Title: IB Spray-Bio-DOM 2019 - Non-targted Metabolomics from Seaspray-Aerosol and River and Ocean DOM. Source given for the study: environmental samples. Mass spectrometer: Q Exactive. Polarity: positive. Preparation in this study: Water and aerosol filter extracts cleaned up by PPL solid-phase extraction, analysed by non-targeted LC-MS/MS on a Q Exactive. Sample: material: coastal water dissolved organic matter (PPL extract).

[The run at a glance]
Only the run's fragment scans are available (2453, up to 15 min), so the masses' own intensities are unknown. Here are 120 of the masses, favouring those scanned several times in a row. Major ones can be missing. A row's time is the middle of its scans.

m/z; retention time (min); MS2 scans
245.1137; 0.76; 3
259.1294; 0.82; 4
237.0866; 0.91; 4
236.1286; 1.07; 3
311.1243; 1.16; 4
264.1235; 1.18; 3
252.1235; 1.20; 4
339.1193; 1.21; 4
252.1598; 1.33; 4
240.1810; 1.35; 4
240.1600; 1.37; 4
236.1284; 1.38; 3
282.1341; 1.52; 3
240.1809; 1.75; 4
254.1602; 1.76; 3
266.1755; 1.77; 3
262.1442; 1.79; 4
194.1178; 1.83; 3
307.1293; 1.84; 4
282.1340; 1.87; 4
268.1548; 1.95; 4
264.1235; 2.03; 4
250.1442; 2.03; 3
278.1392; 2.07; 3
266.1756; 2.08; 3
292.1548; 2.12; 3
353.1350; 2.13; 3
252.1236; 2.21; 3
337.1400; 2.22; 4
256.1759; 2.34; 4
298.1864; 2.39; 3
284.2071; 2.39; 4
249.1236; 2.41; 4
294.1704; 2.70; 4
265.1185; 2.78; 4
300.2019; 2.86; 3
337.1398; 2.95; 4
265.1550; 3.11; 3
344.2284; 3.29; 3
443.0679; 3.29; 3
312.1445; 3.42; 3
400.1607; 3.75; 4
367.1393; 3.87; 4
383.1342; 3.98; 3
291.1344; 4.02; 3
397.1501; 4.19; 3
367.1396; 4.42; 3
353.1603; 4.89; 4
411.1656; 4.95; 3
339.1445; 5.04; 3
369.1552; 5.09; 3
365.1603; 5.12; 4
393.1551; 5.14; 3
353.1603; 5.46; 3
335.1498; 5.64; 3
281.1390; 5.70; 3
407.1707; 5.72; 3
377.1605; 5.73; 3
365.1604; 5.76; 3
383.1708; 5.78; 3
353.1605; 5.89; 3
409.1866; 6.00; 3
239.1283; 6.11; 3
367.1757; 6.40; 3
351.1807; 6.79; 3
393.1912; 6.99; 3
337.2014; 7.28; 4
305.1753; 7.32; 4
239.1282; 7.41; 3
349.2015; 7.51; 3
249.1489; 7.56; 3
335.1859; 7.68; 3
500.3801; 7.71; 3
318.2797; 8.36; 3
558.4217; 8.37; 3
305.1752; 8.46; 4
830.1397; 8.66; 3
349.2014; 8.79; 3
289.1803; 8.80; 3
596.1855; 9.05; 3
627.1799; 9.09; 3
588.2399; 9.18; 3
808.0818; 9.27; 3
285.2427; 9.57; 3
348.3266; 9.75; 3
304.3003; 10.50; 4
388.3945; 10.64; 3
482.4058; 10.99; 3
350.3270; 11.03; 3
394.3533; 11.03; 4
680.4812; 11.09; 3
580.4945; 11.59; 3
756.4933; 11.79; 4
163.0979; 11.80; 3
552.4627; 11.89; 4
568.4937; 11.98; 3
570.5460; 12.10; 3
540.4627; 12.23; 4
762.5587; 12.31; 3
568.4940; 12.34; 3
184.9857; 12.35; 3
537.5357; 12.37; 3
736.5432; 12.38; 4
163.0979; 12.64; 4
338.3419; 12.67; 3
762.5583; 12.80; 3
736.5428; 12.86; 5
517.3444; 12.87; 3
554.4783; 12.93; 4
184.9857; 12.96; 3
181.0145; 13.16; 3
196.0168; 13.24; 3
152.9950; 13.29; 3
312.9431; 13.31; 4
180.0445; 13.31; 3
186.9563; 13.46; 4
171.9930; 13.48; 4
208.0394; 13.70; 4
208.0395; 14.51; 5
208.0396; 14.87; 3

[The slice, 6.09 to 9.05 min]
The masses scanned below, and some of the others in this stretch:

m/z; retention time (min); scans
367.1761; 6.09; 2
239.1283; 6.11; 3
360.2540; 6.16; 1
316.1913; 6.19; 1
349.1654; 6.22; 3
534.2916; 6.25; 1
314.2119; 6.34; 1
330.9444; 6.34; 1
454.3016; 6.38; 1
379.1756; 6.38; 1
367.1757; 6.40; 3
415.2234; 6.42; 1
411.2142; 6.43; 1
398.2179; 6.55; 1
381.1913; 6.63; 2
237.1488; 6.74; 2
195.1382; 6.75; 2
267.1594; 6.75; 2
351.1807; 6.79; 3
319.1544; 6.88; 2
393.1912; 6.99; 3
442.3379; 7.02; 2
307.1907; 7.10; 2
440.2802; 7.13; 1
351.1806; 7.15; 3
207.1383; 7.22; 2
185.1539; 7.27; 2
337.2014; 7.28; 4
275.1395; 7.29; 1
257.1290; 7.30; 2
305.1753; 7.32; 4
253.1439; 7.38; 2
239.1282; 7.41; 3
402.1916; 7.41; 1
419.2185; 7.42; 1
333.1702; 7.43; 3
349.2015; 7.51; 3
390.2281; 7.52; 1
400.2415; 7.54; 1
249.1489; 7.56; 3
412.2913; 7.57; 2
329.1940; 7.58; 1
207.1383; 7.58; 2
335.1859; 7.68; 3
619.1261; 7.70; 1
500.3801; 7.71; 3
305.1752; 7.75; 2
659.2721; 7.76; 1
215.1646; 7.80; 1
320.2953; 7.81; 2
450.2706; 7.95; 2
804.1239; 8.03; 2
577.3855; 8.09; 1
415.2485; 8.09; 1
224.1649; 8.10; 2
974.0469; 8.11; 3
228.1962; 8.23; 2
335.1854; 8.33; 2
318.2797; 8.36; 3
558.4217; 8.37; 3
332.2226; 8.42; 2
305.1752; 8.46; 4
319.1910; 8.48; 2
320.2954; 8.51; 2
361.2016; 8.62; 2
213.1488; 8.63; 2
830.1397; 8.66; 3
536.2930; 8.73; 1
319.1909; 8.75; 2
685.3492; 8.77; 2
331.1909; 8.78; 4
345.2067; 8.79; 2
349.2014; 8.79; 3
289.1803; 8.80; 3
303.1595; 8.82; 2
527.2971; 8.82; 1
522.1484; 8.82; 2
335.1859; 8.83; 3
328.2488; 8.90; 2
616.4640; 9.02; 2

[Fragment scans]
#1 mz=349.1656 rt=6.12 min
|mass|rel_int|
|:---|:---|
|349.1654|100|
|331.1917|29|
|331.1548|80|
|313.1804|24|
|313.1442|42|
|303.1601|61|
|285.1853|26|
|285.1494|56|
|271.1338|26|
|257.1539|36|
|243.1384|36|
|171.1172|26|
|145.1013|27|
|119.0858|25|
Ion formula C19H25O6+; adduct and structure open.
Peaks:
349.1654 C19H25O6+ (precursor)
331.1548 C19H23O5+ (H2O lost)
313.1442 C19H21O4+ (2 H2O lost)
303.1601 C18H23O4+ (CH2O2 lost)
285.1494 C18H21O3+ (CH2O2 + H2O lost)
271.1338 C17H19O3+ (C2H6O3 lost)
257.1539 C17H21O2+ (C2H4O4 lost)
243.1384 C16H19O2+
171.1172 C13H15+
145.1013 C11H13+
119.0858 C9H11+

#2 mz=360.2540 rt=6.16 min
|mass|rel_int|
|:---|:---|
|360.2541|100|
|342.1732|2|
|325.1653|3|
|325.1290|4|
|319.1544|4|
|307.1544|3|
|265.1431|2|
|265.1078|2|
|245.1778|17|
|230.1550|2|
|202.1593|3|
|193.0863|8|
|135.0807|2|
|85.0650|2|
Ion formula C22H34NO3+; adduct and structure open.
Peaks:
360.2541 C22H34NO3+ (precursor)
245.1778 C16H23NO+•
230.1550 C15H20NO+
202.1593 C14H20N+
193.0863 C11H13O3+
135.0807 C9H11O+
85.0650 C5H9O+

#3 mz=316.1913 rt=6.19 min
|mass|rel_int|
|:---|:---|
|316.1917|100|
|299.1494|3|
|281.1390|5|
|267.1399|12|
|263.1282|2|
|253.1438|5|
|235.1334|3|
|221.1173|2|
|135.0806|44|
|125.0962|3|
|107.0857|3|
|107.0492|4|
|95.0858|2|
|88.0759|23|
Likely formula C19H25NO3 ([M+H]+, ion C19H26NO3+).
Structure candidates for C19H25NO3 [M+H]+, most likely first:
CNCC(O)COc1ccc(C(C)(C)c2ccc(O)cc2)cc1 (in silico) 0.21
none of these 0.79
Peaks:
316.1917 C19H26NO3+ (precursor)
235.1334 C14H19O3+ (C5H7N lost)
221.1173 C13H17O3+ (C6H9N lost)
135.0806 C9H11O+
125.0962 C8H13O+
107.0857 C8H11+
107.0492 C7H7O+
95.0858 C7H11+
88.0759 C4H10NO+

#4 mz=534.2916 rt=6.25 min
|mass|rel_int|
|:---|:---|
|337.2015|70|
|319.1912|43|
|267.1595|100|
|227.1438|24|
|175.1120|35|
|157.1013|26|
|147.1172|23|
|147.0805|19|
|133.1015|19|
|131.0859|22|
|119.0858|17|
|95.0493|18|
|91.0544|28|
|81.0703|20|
Likely formula C25H40O11 ([M+NH4]+, ion C25H44NO11+).
Peaks:
337.2015 C19H29O5+
267.1595 C15H23O4+
227.1438 C16H19O+
175.1120 C12H15O+
157.1013 C12H13+
147.1172 C11H15+
147.0805 C10H11O+
133.1015 C10H13+
131.0859 C10H11+
119.0858 C9H11+
95.0493 C6H7O+
91.0544 C7H7+
81.0703 C6H9+

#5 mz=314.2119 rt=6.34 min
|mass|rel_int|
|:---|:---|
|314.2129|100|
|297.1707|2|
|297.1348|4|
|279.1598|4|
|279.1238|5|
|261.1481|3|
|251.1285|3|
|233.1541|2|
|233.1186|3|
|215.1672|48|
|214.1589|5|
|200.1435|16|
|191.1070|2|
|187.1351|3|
Likely formula C20H27NO2 ([M+H]+, ion C20H28NO2+).
Peaks:
314.2129 C20H28NO2+ (precursor)
233.1541 C15H21O2+ (C5H7N lost)
215.1672 C15H21N+•
214.1589 C15H20N+
200.1435 C14H18N+
191.1070 C12H15O2+

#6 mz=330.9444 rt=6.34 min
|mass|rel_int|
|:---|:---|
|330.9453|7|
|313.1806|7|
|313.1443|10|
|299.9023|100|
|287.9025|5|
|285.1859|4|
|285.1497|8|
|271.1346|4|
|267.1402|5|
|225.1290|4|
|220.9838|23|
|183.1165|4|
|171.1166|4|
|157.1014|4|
Likely formula C11H12Br2N2 ([M+H]+, ion C11H13Br2N2+).
Peaks:
330.9453 C11H13Br2N2+ (precursor)
299.9023 C10H8Br2N+ (CH5N lost)
287.9025 C9H8Br2N+ (C2H5N lost)
220.9838 C10H8BrN+•

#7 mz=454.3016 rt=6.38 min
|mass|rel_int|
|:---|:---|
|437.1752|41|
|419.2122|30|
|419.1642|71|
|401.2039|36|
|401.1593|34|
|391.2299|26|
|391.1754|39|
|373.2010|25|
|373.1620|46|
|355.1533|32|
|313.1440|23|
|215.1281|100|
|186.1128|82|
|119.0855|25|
Best ion formula, uncertain: C21H44NO9+.
Peaks:
215.1281 C11H19O4+
186.1128 C9H16NO3+
119.0855 C9H11+

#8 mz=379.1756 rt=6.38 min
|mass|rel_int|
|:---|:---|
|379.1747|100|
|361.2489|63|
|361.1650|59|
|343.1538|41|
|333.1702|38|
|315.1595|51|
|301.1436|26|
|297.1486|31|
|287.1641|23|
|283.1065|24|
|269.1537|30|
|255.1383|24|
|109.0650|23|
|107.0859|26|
Likely formula C20H26O7 ([M+H]+, ion C20H27O7+).
Peaks:
379.1747 C20H27O7+ (precursor)
361.1650 C20H25O6+ (H2O lost)
343.1538 C20H23O5+ (2 H2O lost)
333.1702 C19H25O5+ (CH2O2 lost)
315.1595 C19H23O4+ (CH2O2 + H2O lost)
301.1436 C18H21O4+ (C2H6O3 lost)
297.1486 C19H21O3+
287.1641 C18H23O3+ (C2H4O4 lost)
269.1537 C18H21O2+
255.1383 C17H19O2+
109.0650 C7H9O+
107.0859 C8H11+

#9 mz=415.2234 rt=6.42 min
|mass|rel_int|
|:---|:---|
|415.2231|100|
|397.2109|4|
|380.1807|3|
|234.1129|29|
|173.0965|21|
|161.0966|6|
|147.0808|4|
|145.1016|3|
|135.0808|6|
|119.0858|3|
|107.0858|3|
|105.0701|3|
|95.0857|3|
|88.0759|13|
Likely formula C23H30N2O5 ([M+H]+, ion C23H31N2O5+).
Peaks:
415.2231 C23H31N2O5+ (precursor)
234.1129 C13H16NO3+
173.0965 C12H13O+
161.0966 C11H13O+
147.0808 C10H11O+
145.1016 C11H13+
135.0808 C9H11O+
119.0858 C9H11+
107.0858 C8H11+
105.0701 C8H9+
95.0857 C7H11+
88.0759 C4H10NO+

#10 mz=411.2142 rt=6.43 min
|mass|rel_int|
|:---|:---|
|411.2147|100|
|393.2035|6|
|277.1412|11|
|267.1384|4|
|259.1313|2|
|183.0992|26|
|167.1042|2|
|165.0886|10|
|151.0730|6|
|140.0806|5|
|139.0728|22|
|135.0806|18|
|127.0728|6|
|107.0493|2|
Likely formula C21H26N6O3 ([M+H]+, ion C21H27N6O3+).
Structure candidates for C21H26N6O3 [M+H]+, most likely first:
CC(C)(c1ccc(O)cc1)c1ccc(OCC(O)CNc2nc(N)nc(N)n2)cc1 (in silico) 0.21
none of these 0.79
Peaks:
411.2147 C21H27N6O3+ (precursor)
393.2035 C21H25N6O2+ (H2O lost)
277.1412 C12H17N6O2+
259.1313 C12H15N6O+
183.0992 C6H11N6O+
167.1042 C6H11N6+
165.0886 C6H9N6+
135.0806 C9H11O+
107.0493 C7H7O+

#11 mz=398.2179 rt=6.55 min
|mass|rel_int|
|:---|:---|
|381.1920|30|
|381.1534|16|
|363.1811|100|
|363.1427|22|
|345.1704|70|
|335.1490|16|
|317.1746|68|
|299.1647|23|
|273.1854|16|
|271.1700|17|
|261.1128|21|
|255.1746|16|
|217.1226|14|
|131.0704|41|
Likely formula C20H28O7 ([M+NH4]+, ion C20H32NO7+).
Peaks:
381.1920 C20H29O7+ (NH3 lost)
363.1811 C20H27O6+ (H2O + NH3 lost)
345.1704 C20H25O5+ (2 H2O + NH3 lost)
335.1490 C18H23O6+
317.1746 C19H25O4+
299.1647 C19H23O3+
273.1854 C18H25O2+
271.1700 C18H23O2+
255.1746 C18H23O+
217.1226 C14H17O2+
131.0704 C6H11O3+

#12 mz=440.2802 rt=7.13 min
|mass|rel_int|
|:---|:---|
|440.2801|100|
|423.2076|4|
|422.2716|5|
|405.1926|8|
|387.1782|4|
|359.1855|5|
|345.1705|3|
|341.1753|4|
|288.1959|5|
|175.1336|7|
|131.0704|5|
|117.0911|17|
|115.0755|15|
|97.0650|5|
Best ion formula, uncertain: C27H38NO4+.
Peaks:
440.2801 C27H38NO4+ (precursor)
341.1753 C21H25O4+ (C6H13N lost)
288.1959 C18H26NO2+
175.1336 C9H19O3+
131.0704 C6H11O3+
117.0911 C6H13O2+
115.0755 C6H11O2+
97.0650 C6H9O+

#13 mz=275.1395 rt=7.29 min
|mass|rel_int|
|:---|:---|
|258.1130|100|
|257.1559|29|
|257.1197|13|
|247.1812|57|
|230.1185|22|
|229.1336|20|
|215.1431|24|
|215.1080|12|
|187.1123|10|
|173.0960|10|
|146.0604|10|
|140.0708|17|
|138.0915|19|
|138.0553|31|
Likely formula C15H18N2O3 ([M+H]+, ion C15H19N2O3+).
Peaks:
258.1130 C15H16NO3+ (NH3 lost)
230.1185 C14H16NO2+ (CH3NO lost)
229.1336 C14H17N2O+ (CH2O2 lost)
187.1123 C13H15O+ (C2H4N2O2 lost)
173.0960 C12H13O+
146.0604 C9H8NO+
140.0708 C7H10NO2+
138.0915 C8H12NO+
138.0553 C7H8NO2+

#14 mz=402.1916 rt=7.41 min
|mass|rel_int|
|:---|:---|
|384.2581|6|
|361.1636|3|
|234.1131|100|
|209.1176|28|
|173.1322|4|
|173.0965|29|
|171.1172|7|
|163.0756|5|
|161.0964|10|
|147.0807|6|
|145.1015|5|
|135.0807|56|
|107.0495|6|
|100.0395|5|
Likely formula C22H27NO6 ([M+H]+, ion C22H28NO6+).
Structure candidates for C22H27NO6 [M+H]+, most likely first:
CC(C)(c1ccc(OCC(O)CO)cc1)c1ccc(OCC2CNC(=O)O2)cc1 (in silico) 0.22
none of these 0.78
Peaks:
234.1131 C13H16NO3+
209.1176 C12H17O3+
173.0965 C12H13O+
171.1172 C13H15+
163.0756 C10H11O2+
161.0964 C11H13O+
147.0807 C10H11O+
145.1015 C11H13+
135.0807 C9H11O+
107.0495 C7H7O+
100.0395 C4H6NO2+

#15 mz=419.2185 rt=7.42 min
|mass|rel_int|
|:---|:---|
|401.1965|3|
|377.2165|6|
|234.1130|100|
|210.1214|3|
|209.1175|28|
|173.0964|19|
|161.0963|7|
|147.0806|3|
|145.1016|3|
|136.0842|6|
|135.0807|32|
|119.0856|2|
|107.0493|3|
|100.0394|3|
Elutes with scan 14, and together they fit one molecule, C22H27NO6, as [M+H]+ there and [M+NH4]+ here. The ion is then C22H31N2O6+.
Structure candidates for C22H27NO6 [M+NH4]+, most likely first:
CC(C)(c1ccc(OCC(O)CO)cc1)c1ccc(OCC2CNC(=O)O2)cc1 (in silico) 0.19
none of these 0.81
Peaks:
234.1130 C13H16NO3+
209.1175 C12H17O3+
173.0964 C12H13O+
161.0963 C11H13O+
135.0807 C9H11O+

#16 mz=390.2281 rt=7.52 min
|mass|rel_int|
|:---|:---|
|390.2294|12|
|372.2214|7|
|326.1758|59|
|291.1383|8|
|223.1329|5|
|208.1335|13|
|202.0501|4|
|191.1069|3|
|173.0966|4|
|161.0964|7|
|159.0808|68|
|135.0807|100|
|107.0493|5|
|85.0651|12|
Ion formula C22H32NO5+; adduct and structure open.
Peaks:
390.2294 C22H32NO5+ (precursor)
326.1758 C20H24NO3+
291.1383 C20H19O2+
223.1329 C13H19O3+
208.1335 C12H18NO2+
173.0966 C12H13O+
161.0964 C11H13O+
159.0808 C11H11O+
135.0807 C9H11O+
107.0493 C7H7O+
85.0651 C5H9O+

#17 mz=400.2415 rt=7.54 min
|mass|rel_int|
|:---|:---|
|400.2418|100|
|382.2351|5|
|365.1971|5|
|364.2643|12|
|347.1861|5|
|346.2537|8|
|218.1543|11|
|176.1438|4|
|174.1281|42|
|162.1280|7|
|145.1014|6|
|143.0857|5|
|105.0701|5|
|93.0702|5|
Tentative formulas, best first: C25H35ClNO+ 0.13. Neutral losses: HCl to 364.2643. Low-mass fragments fit 174.1281 C12H16N+, 162.1280 C11H16N+, 145.1014 C11H13+, 143.0857 C11H11+, 105.0701 C8H9+, 93.0702 C7H9+.

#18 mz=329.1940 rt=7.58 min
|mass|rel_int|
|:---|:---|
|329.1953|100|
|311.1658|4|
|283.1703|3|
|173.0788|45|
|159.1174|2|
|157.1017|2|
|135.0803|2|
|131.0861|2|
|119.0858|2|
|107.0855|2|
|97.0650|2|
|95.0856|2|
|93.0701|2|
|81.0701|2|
Likely formula C15H30O6 ([M+Na]+, ion C15H30NaO6+). Another ion of the same compound would help confirm this.
Peaks:
329.1953 C15H30NaO6+ (precursor)
173.0788 C6H14NaO4+
159.1174 C12H15+
157.1017 C12H13+
135.0803 C9H11O+
131.0861 C10H11+
119.0858 C9H11+
107.0855 C8H11+
97.0650 C6H9O+
95.0856 C7H11+
93.0701 C7H9+
81.0701 C6H9+

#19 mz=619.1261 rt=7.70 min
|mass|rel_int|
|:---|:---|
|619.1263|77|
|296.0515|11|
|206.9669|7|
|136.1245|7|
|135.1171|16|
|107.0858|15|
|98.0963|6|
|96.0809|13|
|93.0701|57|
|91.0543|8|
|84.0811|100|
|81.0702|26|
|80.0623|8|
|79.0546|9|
Low-mass fragments fit 135.1171 C10H15+, 107.0858 C8H11+, 98.0963 C6H12N+, 96.0809 C6H10N+, 93.0701 C7H9+, 91.0543 C7H7+, 84.0811 C5H10N+, 81.0702 C6H9+, 79.0546 C6H7+.

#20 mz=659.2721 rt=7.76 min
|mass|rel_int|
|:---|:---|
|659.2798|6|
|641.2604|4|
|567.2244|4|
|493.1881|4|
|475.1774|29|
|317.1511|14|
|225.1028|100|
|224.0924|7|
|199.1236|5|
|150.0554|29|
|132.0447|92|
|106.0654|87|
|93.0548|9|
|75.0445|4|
Likely formula C35H38N4O9 ([M+H]+, ion C35H39N4O9+).
Structure candidates for C35H38N4O9 [M+H]+, most likely first:
O=C(Nc1ccc(Cc2ccc(NC(=O)OCC(O)CO)cc2)cc1)Nc1ccc(Cc2ccc(NC(=O)OCC(O)CO)cc2)cc1 (in silico) 0.20
none of these 0.80
Peaks:
659.2798 C35H39N4O9+ (precursor)
475.1774 C28H27O7+
317.1511 C17H21N2O4+
225.1028 C14H13N2O+
224.0924 C11H14NO4+
199.1236 C13H15N2+
150.0554 C8H8NO2+
132.0447 C8H6NO+
106.0654 C7H8N+
93.0548 C3H9O3+
75.0445 C3H7O2+

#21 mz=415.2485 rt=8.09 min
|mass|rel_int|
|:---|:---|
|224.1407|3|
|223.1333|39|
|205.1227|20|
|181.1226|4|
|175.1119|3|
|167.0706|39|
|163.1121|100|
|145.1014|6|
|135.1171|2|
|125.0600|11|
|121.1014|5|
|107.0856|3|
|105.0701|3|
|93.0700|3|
Ion formula C25H35O5+; adduct and structure open.
Peaks:
223.1333 C13H19O3+
205.1227 C13H17O2+
181.1226 C11H17O2+
167.0706 C9H11O3+
163.1121 C11H15O+
145.1014 C11H13+
125.0600 C7H9O2+
121.1014 C9H13+

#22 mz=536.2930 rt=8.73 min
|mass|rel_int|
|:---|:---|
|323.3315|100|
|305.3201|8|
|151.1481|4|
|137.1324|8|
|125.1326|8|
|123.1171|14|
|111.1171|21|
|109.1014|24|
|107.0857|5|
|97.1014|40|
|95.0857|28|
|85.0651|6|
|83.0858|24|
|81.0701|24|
Low-mass fragments fit 137.1324 C10H17+, 125.1326 C9H17+, 123.1171 C9H15+, 111.1171 C8H15+, 109.1014 C8H13+, 107.0857 C8H11+, 97.1014 C7H13+, 95.0857 C7H11+, 85.0651 C5H9O+, 83.0858 C6H11+, 81.0701 C6H9+.

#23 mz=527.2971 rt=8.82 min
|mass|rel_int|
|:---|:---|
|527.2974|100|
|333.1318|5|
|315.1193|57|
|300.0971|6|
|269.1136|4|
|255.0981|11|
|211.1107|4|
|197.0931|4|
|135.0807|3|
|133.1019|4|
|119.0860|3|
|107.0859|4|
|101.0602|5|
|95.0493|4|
Low-mass fragments fit 135.0807 C9H11O+, 133.1019 C10H13+, 119.0860 C9H11+, 107.0859 C8H11+, 101.0602 C5H9O2+, 95.0493 C6H7O+.

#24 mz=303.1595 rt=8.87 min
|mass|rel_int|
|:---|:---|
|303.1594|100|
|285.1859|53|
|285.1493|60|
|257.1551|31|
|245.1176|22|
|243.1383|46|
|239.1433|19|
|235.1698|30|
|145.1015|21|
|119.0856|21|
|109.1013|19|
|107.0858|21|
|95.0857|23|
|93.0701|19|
Ion formula C18H23O4+; adduct and structure open. May be an in-source fragment.
Peaks:
303.1594 C18H23O4+ (precursor)
285.1493 C18H21O3+ (H2O lost)
245.1176 C15H17O3+ (C3H6O lost)
243.1383 C16H19O2+ (C2H4O2 lost)
239.1433 C17H19O+ (CH2O2 + H2O lost)
145.1015 C11H13+
119.0856 C9H11+
109.1013 C8H13+
107.0858 C8H11+
95.0857 C7H11+
93.0701 C7H9+

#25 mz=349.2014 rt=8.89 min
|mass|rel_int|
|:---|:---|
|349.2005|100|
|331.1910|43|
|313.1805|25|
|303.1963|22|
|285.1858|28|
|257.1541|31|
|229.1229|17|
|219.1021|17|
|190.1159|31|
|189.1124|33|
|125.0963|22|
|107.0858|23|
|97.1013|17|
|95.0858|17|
Ion formula C20H29O5+; adduct and structure open.
Peaks:
349.2005 C20H29O5+ (precursor)
331.1910 C20H27O4+ (H2O lost)
313.1805 C20H25O3+ (2 H2O lost)
303.1963 C19H27O3+ (CH2O2 lost)
285.1858 C19H25O2+ (CH2O2 + H2O lost)
257.1541 C17H21O2+ (C3H8O3 lost)
229.1229 C15H17O2+
219.1021 C13H15O3+
189.1124 C9H17O4+
125.0963 C8H13O+
107.0858 C8H11+
97.1013 C7H13+
95.0858 C7H11+

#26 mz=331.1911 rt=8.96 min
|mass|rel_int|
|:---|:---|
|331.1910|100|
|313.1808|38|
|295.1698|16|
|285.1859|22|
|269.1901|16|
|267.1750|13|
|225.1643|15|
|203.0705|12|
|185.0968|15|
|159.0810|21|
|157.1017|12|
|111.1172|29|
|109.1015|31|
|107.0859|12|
Ion formula C20H27O4+; adduct and structure open.
Peaks:
331.1910 C20H27O4+ (precursor)
313.1808 C20H25O3+ (H2O lost)
295.1698 C20H23O2+ (2 H2O lost)
285.1859 C19H25O2+ (CH2O2 lost)
269.1901 C19H25O+ (CH2O3 lost)
267.1750 C19H23O+ (CH2O2 + H2O lost)
225.1643 C17H21+
203.0705 C12H11O3+
185.0968 C13H13O+
159.0810 C11H11O+
157.1017 C12H13+
111.1172 C8H15+
109.1015 C8H13+
107.0859 C8H11+

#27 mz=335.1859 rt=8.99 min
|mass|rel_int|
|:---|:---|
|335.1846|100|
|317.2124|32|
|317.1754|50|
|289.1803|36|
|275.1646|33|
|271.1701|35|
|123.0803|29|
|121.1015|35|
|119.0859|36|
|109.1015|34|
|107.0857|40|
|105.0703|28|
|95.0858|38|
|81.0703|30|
Ion formula C19H27O5+; adduct and structure open.
Peaks:
335.1846 C19H27O5+ (precursor)
317.1754 C19H25O4+ (H2O lost)
289.1803 C18H25O3+ (CH2O2 lost)
275.1646 C17H23O3+ (C2H4O2 lost)
271.1701 C18H23O2+ (CH2O2 + H2O lost)
123.0803 C8H11O+
121.1015 C9H13+
119.0859 C9H11+
109.1015 C8H13+
107.0857 C8H11+
105.0703 C8H9+
95.0858 C7H11+
81.0703 C6H9+

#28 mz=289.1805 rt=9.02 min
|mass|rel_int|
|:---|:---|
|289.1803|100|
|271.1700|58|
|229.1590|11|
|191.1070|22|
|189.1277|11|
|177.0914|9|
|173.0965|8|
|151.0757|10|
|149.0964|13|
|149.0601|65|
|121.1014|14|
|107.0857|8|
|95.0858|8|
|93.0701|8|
Ion formula C18H25O3+; adduct and structure open.
Peaks:
289.1803 C18H25O3+ (precursor)
271.1700 C18H23O2+ (H2O lost)
229.1590 C16H21O+ (C2H4O2 lost)
191.1070 C12H15O2+ (C6H10O lost)
189.1277 C13H17O+
177.0914 C11H13O2+
173.0965 C12H13O+
151.0757 C9H11O2+
149.0964 C10H13O+
149.0601 C9H9O2+
121.1014 C9H13+
107.0857 C8H11+
95.0858 C7H11+
93.0701 C7H9+

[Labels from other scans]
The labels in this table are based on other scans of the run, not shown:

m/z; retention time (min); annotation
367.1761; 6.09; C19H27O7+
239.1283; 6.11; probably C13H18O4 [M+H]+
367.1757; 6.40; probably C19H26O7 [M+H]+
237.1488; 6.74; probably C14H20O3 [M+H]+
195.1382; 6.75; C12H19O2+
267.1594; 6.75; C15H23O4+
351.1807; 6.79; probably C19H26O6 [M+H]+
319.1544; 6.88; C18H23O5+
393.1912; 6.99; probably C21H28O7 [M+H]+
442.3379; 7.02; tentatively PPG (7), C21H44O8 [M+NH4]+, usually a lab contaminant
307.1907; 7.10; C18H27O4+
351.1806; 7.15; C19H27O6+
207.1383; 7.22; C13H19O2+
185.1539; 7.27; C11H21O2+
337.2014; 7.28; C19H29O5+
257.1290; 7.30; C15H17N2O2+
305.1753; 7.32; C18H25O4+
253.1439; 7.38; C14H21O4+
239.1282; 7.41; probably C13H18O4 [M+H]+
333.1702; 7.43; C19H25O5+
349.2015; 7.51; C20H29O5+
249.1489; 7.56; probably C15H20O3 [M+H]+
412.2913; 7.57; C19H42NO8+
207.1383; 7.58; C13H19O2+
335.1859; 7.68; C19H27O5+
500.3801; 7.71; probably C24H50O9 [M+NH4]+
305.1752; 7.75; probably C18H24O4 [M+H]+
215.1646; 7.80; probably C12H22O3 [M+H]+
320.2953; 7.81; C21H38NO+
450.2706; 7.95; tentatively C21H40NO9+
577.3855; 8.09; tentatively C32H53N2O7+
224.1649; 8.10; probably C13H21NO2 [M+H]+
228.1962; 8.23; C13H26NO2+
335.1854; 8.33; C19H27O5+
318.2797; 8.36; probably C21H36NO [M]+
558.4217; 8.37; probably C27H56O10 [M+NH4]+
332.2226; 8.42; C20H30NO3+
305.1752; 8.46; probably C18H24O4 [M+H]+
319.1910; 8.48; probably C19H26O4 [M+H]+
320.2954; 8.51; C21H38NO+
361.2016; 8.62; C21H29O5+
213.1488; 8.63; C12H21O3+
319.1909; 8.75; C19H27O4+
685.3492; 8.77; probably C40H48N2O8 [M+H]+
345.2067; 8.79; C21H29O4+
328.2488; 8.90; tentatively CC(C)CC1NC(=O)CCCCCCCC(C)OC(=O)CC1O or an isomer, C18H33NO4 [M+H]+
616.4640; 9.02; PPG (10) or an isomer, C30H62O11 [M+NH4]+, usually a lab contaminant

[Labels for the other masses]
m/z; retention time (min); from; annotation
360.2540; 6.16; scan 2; C22H34NO3+
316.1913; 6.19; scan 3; probably C19H25NO3 [M+H]+
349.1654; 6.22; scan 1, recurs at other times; C19H25O6+ (perhaps background, or a peak's tail)
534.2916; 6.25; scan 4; probably C25H40O11 [M+NH4]+
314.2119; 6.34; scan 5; probably C20H27NO2 [M+H]+
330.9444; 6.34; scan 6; probably C11H12Br2N2 [M+H]+
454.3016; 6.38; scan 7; tentatively C21H44NO9+
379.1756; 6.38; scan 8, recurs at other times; probably C20H26O7 [M+H]+ (perhaps background, or a peak's tail)
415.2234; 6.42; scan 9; probably C23H30N2O5 [M+H]+
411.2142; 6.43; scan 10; probably C21H26N6O3 [M+H]+
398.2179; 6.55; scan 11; probably C20H28O7 [M+NH4]+
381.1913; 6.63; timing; probably [M+H]+ of the molecule that gives 398.2179 (C20H28O7)
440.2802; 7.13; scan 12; tentatively C27H38NO4+
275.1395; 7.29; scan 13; probably C15H18N2O3 [M+H]+
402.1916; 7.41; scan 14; probably C22H27NO6 [M+H]+
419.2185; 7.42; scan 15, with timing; probably [M+NH4]+ of the molecule that gives 402.1916 (C22H27NO6)
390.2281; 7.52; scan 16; C22H32NO5+
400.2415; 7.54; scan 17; unknown
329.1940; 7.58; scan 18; probably C15H30O6 [M+Na]+
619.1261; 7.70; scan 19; unknown
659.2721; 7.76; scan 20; probably C35H38N4O9 [M+H]+
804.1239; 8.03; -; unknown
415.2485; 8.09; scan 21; C25H35O5+
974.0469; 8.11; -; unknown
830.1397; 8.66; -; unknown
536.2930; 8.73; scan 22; unknown
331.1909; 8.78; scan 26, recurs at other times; C20H27O4+ (perhaps background, or a peak's tail)
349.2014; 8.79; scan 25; C20H29O5+
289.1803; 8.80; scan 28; C18H25O3+
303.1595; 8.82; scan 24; C18H23O4+
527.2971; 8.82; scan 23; unknown
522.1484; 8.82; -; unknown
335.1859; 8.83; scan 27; C19H27O5+

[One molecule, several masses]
- At 6.55 min, 2 masses probably come from one molecule, C20H28O7: 398.2179 [M+NH4]+ and 381.1913 [M+H]+.
- At 7.41 min, 2 masses probably come from one molecule, C22H27NO6: 402.1916 [M+H]+ and 419.2185 [M+NH4]+.